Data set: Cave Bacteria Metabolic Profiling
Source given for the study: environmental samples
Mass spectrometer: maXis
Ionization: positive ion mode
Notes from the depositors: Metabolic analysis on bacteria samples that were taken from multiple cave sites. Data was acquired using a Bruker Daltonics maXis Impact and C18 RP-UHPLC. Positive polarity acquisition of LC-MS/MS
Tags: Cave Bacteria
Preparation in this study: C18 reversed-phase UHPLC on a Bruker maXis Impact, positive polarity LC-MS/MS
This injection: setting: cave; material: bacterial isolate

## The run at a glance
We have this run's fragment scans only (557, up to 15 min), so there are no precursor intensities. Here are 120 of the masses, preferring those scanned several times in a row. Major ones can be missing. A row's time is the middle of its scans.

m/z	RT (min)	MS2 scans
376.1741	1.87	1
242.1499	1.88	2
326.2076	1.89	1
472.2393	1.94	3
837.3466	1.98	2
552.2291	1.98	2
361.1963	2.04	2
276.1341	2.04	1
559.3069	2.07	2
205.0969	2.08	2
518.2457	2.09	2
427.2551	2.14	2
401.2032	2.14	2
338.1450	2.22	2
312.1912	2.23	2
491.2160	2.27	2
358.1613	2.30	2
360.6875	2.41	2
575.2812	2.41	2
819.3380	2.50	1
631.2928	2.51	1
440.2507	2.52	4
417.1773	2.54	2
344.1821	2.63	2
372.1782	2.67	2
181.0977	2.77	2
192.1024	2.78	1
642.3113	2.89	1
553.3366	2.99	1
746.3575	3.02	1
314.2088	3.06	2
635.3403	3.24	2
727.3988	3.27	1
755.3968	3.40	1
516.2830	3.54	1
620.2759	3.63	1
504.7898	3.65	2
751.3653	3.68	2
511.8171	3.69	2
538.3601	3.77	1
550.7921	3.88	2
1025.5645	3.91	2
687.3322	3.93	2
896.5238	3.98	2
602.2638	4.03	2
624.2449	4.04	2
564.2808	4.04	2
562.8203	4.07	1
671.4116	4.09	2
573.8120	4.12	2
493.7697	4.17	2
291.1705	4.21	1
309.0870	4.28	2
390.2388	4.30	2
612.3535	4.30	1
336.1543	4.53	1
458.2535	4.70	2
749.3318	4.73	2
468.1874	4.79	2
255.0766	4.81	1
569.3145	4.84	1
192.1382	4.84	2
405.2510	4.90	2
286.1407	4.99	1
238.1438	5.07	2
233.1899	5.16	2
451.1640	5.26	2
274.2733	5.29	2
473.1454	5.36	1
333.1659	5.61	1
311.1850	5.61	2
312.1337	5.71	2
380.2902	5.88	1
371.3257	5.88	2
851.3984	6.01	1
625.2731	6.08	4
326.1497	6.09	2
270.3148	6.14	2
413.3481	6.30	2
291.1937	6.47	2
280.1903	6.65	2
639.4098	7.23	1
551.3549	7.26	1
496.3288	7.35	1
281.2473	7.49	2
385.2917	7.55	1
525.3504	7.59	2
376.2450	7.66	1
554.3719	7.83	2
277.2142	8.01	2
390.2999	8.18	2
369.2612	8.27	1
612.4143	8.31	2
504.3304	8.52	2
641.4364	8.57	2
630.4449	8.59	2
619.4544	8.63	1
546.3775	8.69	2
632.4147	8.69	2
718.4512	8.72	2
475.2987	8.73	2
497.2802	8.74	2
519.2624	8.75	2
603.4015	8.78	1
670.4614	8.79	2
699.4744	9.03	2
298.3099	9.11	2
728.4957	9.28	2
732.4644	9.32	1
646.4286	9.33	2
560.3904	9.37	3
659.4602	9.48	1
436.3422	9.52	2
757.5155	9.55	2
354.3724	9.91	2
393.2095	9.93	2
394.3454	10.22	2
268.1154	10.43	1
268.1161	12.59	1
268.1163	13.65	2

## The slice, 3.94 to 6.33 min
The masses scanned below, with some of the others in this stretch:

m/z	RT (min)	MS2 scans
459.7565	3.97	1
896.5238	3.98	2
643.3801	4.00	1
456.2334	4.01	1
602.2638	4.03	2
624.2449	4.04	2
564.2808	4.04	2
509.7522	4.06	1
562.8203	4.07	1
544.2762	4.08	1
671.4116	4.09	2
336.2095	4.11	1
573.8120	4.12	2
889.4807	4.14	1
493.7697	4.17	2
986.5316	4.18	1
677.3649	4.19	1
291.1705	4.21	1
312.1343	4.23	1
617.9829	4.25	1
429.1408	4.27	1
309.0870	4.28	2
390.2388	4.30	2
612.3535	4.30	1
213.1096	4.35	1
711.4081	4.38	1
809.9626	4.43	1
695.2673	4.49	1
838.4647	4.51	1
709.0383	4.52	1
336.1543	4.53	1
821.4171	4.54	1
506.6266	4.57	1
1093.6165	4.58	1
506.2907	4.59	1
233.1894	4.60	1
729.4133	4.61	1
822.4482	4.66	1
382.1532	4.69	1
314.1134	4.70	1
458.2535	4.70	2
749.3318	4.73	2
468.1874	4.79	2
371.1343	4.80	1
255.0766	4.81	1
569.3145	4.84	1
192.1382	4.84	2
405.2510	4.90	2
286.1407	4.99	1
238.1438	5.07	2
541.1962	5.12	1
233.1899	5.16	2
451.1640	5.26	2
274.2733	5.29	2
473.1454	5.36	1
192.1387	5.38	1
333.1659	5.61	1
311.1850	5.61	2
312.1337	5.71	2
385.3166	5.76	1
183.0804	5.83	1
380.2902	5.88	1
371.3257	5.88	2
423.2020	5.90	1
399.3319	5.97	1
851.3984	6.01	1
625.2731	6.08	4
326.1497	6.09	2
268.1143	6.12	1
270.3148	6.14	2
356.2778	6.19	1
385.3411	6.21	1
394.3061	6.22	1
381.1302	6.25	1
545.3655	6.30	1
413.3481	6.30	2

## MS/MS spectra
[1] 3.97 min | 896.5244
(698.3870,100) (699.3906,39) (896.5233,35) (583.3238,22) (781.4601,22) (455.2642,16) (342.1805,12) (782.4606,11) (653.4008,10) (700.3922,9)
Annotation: Best ion formula, uncertain: C45H70N9O10+. (p = 0.56)

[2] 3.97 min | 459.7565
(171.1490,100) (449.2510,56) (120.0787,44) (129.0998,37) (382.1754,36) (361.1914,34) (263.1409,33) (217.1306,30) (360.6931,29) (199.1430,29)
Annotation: Not annotated.

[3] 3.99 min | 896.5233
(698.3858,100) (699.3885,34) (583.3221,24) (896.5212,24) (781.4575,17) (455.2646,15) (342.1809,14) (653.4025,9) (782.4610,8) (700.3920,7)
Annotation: Best ion formula, uncertain: C45H70N9O10+. (p = 0.56)

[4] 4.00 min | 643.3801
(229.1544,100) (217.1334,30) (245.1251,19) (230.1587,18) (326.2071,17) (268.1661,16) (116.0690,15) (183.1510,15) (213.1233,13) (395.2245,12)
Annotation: Best ion formula, uncertain: C33H51N6O7+. A better scan would help confirm this. (p = 0.71).
Peaks: 183.1510 = C10H19N2O+; 213.1233 = C10H17N2O3+; 217.1334 = C13H17N2O+; 229.1544 = C11H21N2O3+; 245.1251 = C9H17N4O4+; 268.1661 = C13H22N3O3+

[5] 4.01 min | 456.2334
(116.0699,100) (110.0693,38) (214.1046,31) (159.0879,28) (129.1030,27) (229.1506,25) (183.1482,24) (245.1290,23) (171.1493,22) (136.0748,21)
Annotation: By mass alone: 116.0699 C5H10NO2+.

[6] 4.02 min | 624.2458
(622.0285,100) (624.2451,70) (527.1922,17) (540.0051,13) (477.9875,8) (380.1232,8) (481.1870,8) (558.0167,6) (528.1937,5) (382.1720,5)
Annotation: Ion C29H39N5NaO7S+, likely [M+Na]+ of C29H39N5O7S; structure open. Much of the strong signal is not assigned to this ion.

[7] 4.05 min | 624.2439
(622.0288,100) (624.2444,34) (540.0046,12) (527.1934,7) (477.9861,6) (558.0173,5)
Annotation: The ion is C29H39N5NaO7S+. A better scan would help confirm this. Much of the strong signal is not assigned to this ion.

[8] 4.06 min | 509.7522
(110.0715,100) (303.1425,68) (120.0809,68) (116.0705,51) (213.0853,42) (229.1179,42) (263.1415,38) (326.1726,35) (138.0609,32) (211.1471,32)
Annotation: By mass alone: 116.0705 C5H10NO2+.

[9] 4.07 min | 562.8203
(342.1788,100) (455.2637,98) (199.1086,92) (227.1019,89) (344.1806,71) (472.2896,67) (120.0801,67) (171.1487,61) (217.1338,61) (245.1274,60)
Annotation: Unknown.

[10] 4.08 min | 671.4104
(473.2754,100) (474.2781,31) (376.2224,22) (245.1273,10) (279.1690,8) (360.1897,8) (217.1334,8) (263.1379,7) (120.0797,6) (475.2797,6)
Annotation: Tentatively CC(C)CC(NC(=O)C(Cc1ccccc1)NC(=O)C1CCCN1C(=O)C1CCCN1C(=O)C(NC(=O)C(N)C(C)C)C(C)C)C(=O)O or a related isomer (C35H54N6O7, [M+H]+). (p = 0.58). Class: Polypeptides.
Peaks: 120.0797 = C8H10N+; 217.1334 = C13H17N2O+

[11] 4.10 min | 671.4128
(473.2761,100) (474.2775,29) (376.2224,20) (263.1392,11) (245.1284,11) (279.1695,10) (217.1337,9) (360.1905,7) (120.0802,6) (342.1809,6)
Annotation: Tentatively CC(C)CC(NC(=O)C(Cc1ccccc1)NC(=O)C1CCCN1C(=O)C1CCCN1C(=O)C(NC(=O)C(N)C(C)C)C(C)C)C(=O)O or a related isomer (C35H54N6O7, [M+H]+). (p = 0.58). Class: Polypeptides.
Peaks: 120.0802 = C8H10N+; 217.1337 = C13H17N2O+; 245.1284 = C14H17N2O2+; 263.1392 = C14H19N2O3+

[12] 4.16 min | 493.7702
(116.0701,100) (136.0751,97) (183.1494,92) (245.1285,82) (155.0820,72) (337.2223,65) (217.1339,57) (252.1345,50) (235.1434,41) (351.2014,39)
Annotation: By mass alone: 116.0701 C5H10NO2+.

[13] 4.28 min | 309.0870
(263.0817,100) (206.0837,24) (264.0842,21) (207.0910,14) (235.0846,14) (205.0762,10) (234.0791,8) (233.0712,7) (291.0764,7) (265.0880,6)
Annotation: [M+H]+ of C17H12N2O4, probably Flazin, O=C(O)c1cc2c([nH]c3ccccc32)c(-c2ccc(CO)o2)n1. (p = 0.79). Class: Harmala alkaloids.
Possible structures for C17H12N2O4 [M+H]+ (probability): Flazin, O=C(O)c1cc2c([nH]c3ccccc32)c(-c2ccc(CO)o2)n1 (79%); something else (21%)
Peaks: 205.0762 = C14H9N2+; 207.0910 = C14H11N2+; 233.0712 = C15H9N2O+ (C2H4O3 lost); 263.0817 = C16H11N2O2+ (CH2O2 lost); 291.0764 = C17H11N2O3+ (H2O lost)

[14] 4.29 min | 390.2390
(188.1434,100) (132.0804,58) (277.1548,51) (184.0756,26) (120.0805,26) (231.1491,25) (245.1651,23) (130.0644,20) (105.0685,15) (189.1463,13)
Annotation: Best ion formula, uncertain: C21H32N3O4+. (p = 0.78).
Peaks: 105.0685 = C8H9+; 120.0805 = C8H10N+; 130.0644 = C9H8N+; 132.0804 = C9H10N+; 184.0756 = C12H10NO+; 188.1434 = C13H18N+; 231.1491 = C14H19N2O+; 245.1651 = C15H21N2O+; 277.1548 = C15H21N2O3+

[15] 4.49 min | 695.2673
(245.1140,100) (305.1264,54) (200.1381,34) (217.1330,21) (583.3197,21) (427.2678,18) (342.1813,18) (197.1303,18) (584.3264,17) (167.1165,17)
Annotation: No annotation.

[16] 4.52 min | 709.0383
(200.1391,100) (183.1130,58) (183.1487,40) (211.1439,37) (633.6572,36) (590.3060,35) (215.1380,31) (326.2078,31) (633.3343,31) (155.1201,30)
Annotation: Unknown.

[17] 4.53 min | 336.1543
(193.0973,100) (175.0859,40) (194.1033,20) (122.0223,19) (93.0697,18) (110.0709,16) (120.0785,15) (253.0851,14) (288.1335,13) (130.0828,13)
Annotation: Ion C16H22N3O5+, likely [M+H]+ of C16H21N3O5; structure open. (p = 0.82). Class: Carboxylic acids and derivatives. A better scan would help confirm this.
Peaks: 93.0697 = C7H9+; 110.0709 = C5H8N3+; 122.0223 = C6H4NO2+; 175.0859 = C10H11N2O+; 193.0973 = C10H13N2O2+; 288.1335 = C15H18N3O3+ (CH4O2 lost)

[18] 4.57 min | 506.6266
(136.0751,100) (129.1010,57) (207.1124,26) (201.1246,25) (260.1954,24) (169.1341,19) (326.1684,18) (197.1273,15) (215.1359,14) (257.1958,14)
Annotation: No annotation.

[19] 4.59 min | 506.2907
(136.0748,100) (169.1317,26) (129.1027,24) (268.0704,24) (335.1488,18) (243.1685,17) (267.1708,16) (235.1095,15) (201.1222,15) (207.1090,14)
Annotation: Not annotated.

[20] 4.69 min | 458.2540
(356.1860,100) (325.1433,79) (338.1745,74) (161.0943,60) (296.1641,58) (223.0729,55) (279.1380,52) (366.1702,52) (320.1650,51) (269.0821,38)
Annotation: Ion C26H36NO6+, likely [M+H]+ of C26H35NO6; structure open. (p = 0.88).
Peaks: 223.0729 = C15H11O2+; 269.0821 = C16H13O4+; 279.1380 = C19H19O2+; 296.1641 = C19H22NO2+; 325.1433 = C20H21O4+; 338.1745 = C21H24NO3+; 356.1860 = C21H26NO4+

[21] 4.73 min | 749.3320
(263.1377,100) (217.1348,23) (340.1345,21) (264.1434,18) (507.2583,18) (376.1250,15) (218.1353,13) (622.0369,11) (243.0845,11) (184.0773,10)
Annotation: No annotation.

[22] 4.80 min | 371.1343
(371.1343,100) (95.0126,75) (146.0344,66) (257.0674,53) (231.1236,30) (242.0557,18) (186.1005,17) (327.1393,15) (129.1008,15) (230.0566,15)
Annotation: Ranked ion formulas (unconfirmed): C18H19N4O5+, score 0.24.

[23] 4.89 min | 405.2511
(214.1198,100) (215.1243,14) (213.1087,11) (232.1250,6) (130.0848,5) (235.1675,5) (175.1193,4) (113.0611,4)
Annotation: [2M+Na]+ of C12H17NO, probably DEET, CCN(CC)C(=O)c1cccc(C)c1. (p = 0.84). Class: Benzene and substituted derivatives. This ion alone may not settle the call.
Peaks: 113.0611 = C6H9O2+; 130.0848 = C6H12NO2+; 175.1193 = C9H16N2Na+; 214.1198 = C12H17NNaO+

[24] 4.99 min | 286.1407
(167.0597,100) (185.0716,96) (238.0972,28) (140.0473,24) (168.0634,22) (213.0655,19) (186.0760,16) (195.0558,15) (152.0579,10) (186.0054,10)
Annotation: Best ion formula, uncertain: C15H21NNaO3+. This ion alone may not settle the call.

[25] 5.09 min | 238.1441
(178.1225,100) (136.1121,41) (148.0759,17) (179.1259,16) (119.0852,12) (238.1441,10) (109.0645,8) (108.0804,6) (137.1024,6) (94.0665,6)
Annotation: Ion C13H20NO3+, likely [M+H]+ of C13H19NO3; structure open. (p = 0.82).
Peaks: 94.0665 = C6H8N+; 108.0804 = C7H10N+; 109.0645 = C7H9O+; 119.0852 = C9H11+; 136.1121 = C9H14N+; 148.0759 = C9H10NO+ (C4H10O2 lost); 178.1225 = C11H16NO+ (C2H4O2 lost); 238.1441 = C13H20NO3+ precursor

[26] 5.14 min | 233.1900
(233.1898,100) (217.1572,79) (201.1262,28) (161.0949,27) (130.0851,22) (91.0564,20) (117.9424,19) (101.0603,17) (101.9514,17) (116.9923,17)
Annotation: Best ion formula, uncertain: C16H25O+. Much of the strong signal is not assigned to this ion.

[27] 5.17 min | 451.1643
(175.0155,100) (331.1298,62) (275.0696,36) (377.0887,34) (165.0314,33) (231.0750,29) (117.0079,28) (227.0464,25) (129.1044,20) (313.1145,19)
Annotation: No annotation.

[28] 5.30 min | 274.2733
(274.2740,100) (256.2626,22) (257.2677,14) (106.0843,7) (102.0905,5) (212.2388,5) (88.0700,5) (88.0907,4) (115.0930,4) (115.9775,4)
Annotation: Best ion formula, uncertain: C16H36NO2+.

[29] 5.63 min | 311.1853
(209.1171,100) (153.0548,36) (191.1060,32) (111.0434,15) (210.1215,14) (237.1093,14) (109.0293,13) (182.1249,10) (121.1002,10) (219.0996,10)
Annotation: Best ion formula, uncertain: C17H27O5+. (p = 0.62).
Peaks: 109.0293 = C6H5O2+; 111.0434 = C6H7O2+; 121.1002 = C9H13+; 153.0548 = C8H9O3+; 191.1060 = C12H15O2+; 209.1171 = C12H17O3+

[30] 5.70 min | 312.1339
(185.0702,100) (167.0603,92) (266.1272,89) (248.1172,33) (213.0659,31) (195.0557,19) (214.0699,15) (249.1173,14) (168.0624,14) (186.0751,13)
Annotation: Tentatively CC(C)C(NC(=O)c1cc2c(cn1)[nH]c1ccccc12)C(=O)O (C17H17N3O3, [M+H]+). (p = 0.54).
Possible structures for C17H17N3O3 [M+H]+ (probability): CC(C)C(NC(=O)c1cc2c(cn1)[nH]c1ccccc12)C(=O)O (54%); CC(C)C(NC(=O)c1nccc2c1[nH]c1ccccc12)C(=O)O (in silico) (5%); something else (41%)
Peaks: 167.0603 = C11H7N2+; 185.0702 = C11H9N2O+; 195.0557 = C12H7N2O+; 213.0659 = C12H9N2O2+ (C5H9NO lost); 248.1172 = C16H14N3+ (CH2O2 + H2O lost); 266.1272 = C16H16N3O+ (CH2O2 lost)

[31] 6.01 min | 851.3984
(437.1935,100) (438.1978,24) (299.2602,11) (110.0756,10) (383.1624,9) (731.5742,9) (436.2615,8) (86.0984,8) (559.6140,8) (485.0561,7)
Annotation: Best ion formula, uncertain: C48H60NaO12+. A better scan would help confirm this. (p = 0.75).
Peaks: 299.2602 = C18H35O3+

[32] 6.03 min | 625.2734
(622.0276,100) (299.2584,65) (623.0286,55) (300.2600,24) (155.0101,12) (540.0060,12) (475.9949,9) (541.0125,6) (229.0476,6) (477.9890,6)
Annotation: Ion C24H51O14P2+, likely [M+H]+ of C24H50O14P2; structure open. Much of the strong signal is not assigned to this ion.

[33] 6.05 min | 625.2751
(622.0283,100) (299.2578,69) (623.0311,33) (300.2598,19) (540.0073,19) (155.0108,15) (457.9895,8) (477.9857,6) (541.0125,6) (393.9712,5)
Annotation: Ion C24H51O14P2+, likely [M+H]+ of C24H50O14P2; structure open. Much of the strong signal is not assigned to this ion.

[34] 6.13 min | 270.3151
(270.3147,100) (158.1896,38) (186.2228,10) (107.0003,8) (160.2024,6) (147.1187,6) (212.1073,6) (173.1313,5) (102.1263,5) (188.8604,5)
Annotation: Best ion formula, uncertain: C18H40N+.

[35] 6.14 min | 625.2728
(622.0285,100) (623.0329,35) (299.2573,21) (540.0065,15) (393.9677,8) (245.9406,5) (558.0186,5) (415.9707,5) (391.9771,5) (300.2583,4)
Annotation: Best ion formula, uncertain: C24H51O14P2+. A better scan would help confirm this. Much of the strong signal is not assigned to this ion.

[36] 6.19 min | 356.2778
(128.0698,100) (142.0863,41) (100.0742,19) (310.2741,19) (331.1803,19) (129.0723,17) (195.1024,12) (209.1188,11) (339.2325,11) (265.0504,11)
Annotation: Best ion formula, uncertain: C20H38NO4+. (p = 0.84).
Peaks: 100.0742 = C5H10NO+; 128.0698 = C6H10NO2+; 142.0863 = C7H12NO2+; 195.1024 = C11H15O3+; 310.2741 = C19H36NO2+ (CH2O2 lost)

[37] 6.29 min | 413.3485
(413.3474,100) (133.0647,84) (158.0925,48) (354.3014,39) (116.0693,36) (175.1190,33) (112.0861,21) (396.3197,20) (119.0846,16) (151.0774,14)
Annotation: Tentatively C16:0 N-Acyl Arginine, CCCCCCCCCCCCCCCC(=O)NC(CCCN=C(N)N)C(=O)O or a related isomer (C22H44N4O3, [M+H]+). (p = 0.50). Class: Carboxylic acids and derivatives.
Peaks: 112.0861 = C5H10N3+; 119.0846 = C9H11+; 133.0647 = C9H9O+; 151.0774 = C9H11O2+; 158.0925 = C6H12N3O2+; 175.1190 = C6H15N4O2+; 354.3014 = C21H40NO3+ (CH5N3 lost); 396.3197 = C22H42N3O3+ (NH3 lost); 413.3474 = C22H45N4O3+ precursor

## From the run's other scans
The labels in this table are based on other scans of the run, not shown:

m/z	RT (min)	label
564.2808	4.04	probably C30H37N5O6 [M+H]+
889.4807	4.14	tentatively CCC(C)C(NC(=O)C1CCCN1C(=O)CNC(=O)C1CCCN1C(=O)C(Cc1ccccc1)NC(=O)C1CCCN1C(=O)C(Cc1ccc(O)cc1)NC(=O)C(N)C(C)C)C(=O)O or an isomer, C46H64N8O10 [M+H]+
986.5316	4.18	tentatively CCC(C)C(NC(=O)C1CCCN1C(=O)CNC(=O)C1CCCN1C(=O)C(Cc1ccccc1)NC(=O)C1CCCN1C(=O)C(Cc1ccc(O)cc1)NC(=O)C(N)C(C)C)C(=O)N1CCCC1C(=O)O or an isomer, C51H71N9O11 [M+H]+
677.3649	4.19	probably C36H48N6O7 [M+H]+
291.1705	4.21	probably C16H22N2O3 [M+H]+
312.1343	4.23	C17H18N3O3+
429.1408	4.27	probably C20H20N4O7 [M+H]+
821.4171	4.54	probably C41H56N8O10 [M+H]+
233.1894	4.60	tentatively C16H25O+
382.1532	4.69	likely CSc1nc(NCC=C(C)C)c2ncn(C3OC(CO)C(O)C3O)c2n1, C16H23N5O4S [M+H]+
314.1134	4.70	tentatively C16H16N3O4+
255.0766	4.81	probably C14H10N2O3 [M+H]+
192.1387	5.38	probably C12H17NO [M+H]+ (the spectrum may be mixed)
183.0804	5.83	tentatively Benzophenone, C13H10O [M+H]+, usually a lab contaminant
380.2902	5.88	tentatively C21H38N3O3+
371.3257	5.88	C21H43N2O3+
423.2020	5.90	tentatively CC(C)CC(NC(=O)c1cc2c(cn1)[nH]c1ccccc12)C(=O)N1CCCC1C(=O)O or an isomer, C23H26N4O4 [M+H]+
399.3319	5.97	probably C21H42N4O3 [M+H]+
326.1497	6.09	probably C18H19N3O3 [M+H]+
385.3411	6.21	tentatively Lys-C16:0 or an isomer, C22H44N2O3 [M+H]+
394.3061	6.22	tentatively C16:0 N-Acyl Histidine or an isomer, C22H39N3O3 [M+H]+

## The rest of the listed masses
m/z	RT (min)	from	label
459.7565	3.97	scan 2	not assigned
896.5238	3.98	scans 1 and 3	tentatively C45H70N9O10+
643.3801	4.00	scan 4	tentatively C33H51N6O7+
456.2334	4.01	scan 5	not assigned
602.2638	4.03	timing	probably [M+H]+ of the molecule that gives 624.2449 (C29H39N5O7S)
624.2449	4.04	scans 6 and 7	probably C29H39N5O7S [M+Na]+ (the spectrum may be mixed)
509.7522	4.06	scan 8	not assigned
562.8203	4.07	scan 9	not assigned
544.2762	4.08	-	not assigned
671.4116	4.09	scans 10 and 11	tentatively CC(C)CC(NC(=O)C(Cc1ccccc1)NC(=O)C1CCCN1C(=O)C1CCCN1C(=O)C(NC(=O)C(N)C(C)C)C(C)C)C(=O)O or an isomer, C35H54N6O7 [M+H]+
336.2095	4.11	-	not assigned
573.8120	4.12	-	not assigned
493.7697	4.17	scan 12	not assigned
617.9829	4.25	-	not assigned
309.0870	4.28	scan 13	likely Flazin, C17H12N2O4 [M+H]+
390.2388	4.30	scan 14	tentatively C21H32N3O4+
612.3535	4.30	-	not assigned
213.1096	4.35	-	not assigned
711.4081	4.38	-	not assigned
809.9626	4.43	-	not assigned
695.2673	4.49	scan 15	not assigned
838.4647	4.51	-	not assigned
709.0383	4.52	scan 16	not assigned
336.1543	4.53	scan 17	probably C16H21N3O5 [M+H]+
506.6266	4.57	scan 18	not assigned
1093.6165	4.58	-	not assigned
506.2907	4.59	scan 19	not assigned
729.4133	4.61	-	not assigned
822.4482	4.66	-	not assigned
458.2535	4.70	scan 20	probably C26H35NO6 [M+H]+
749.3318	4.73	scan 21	not assigned
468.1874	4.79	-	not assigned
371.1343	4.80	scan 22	not assigned
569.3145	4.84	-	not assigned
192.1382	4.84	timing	probably [M+H]+ of the molecule that gives 405.2510 (likely DEET)
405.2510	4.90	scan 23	likely DEET, C12H17NO [2M+Na]+
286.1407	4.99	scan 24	tentatively C15H21NNaO3+
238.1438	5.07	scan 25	probably C13H19NO3 [M+H]+
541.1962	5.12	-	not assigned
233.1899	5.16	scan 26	tentatively C16H25O+ (the spectrum may be mixed)
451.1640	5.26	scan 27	not assigned
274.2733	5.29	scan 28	tentatively C16H36NO2+
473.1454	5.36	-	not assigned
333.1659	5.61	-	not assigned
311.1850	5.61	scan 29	tentatively C17H27O5+
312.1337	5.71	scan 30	tentatively CC(C)C(NC(=O)c1cc2c(cn1)[nH]c1ccccc12)C(=O)O, C17H17N3O3 [M+H]+
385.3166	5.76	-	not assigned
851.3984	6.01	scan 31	tentatively C48H60NaO12+
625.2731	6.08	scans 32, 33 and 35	probably C24H50O14P2 [M+H]+ (the spectrum may be mixed)
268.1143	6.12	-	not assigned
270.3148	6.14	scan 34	tentatively C18H40N+
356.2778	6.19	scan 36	tentatively C20H38NO4+
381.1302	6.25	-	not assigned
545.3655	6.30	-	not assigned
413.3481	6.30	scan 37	tentatively C16:0 N-Acyl Arginine or an isomer, C22H44N4O3 [M+H]+

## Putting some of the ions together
- At 4.04 min, 2 masses probably come from one molecule, C29H39N5O7S: 624.2449 [M+Na]+ and 602.2638 [M+H]+.
- At 4.90 min, 2 masses probably come from one molecule, likely DEET (C12H17NO): 405.2510 [2M+Na]+ and 192.1382 [M+H]+.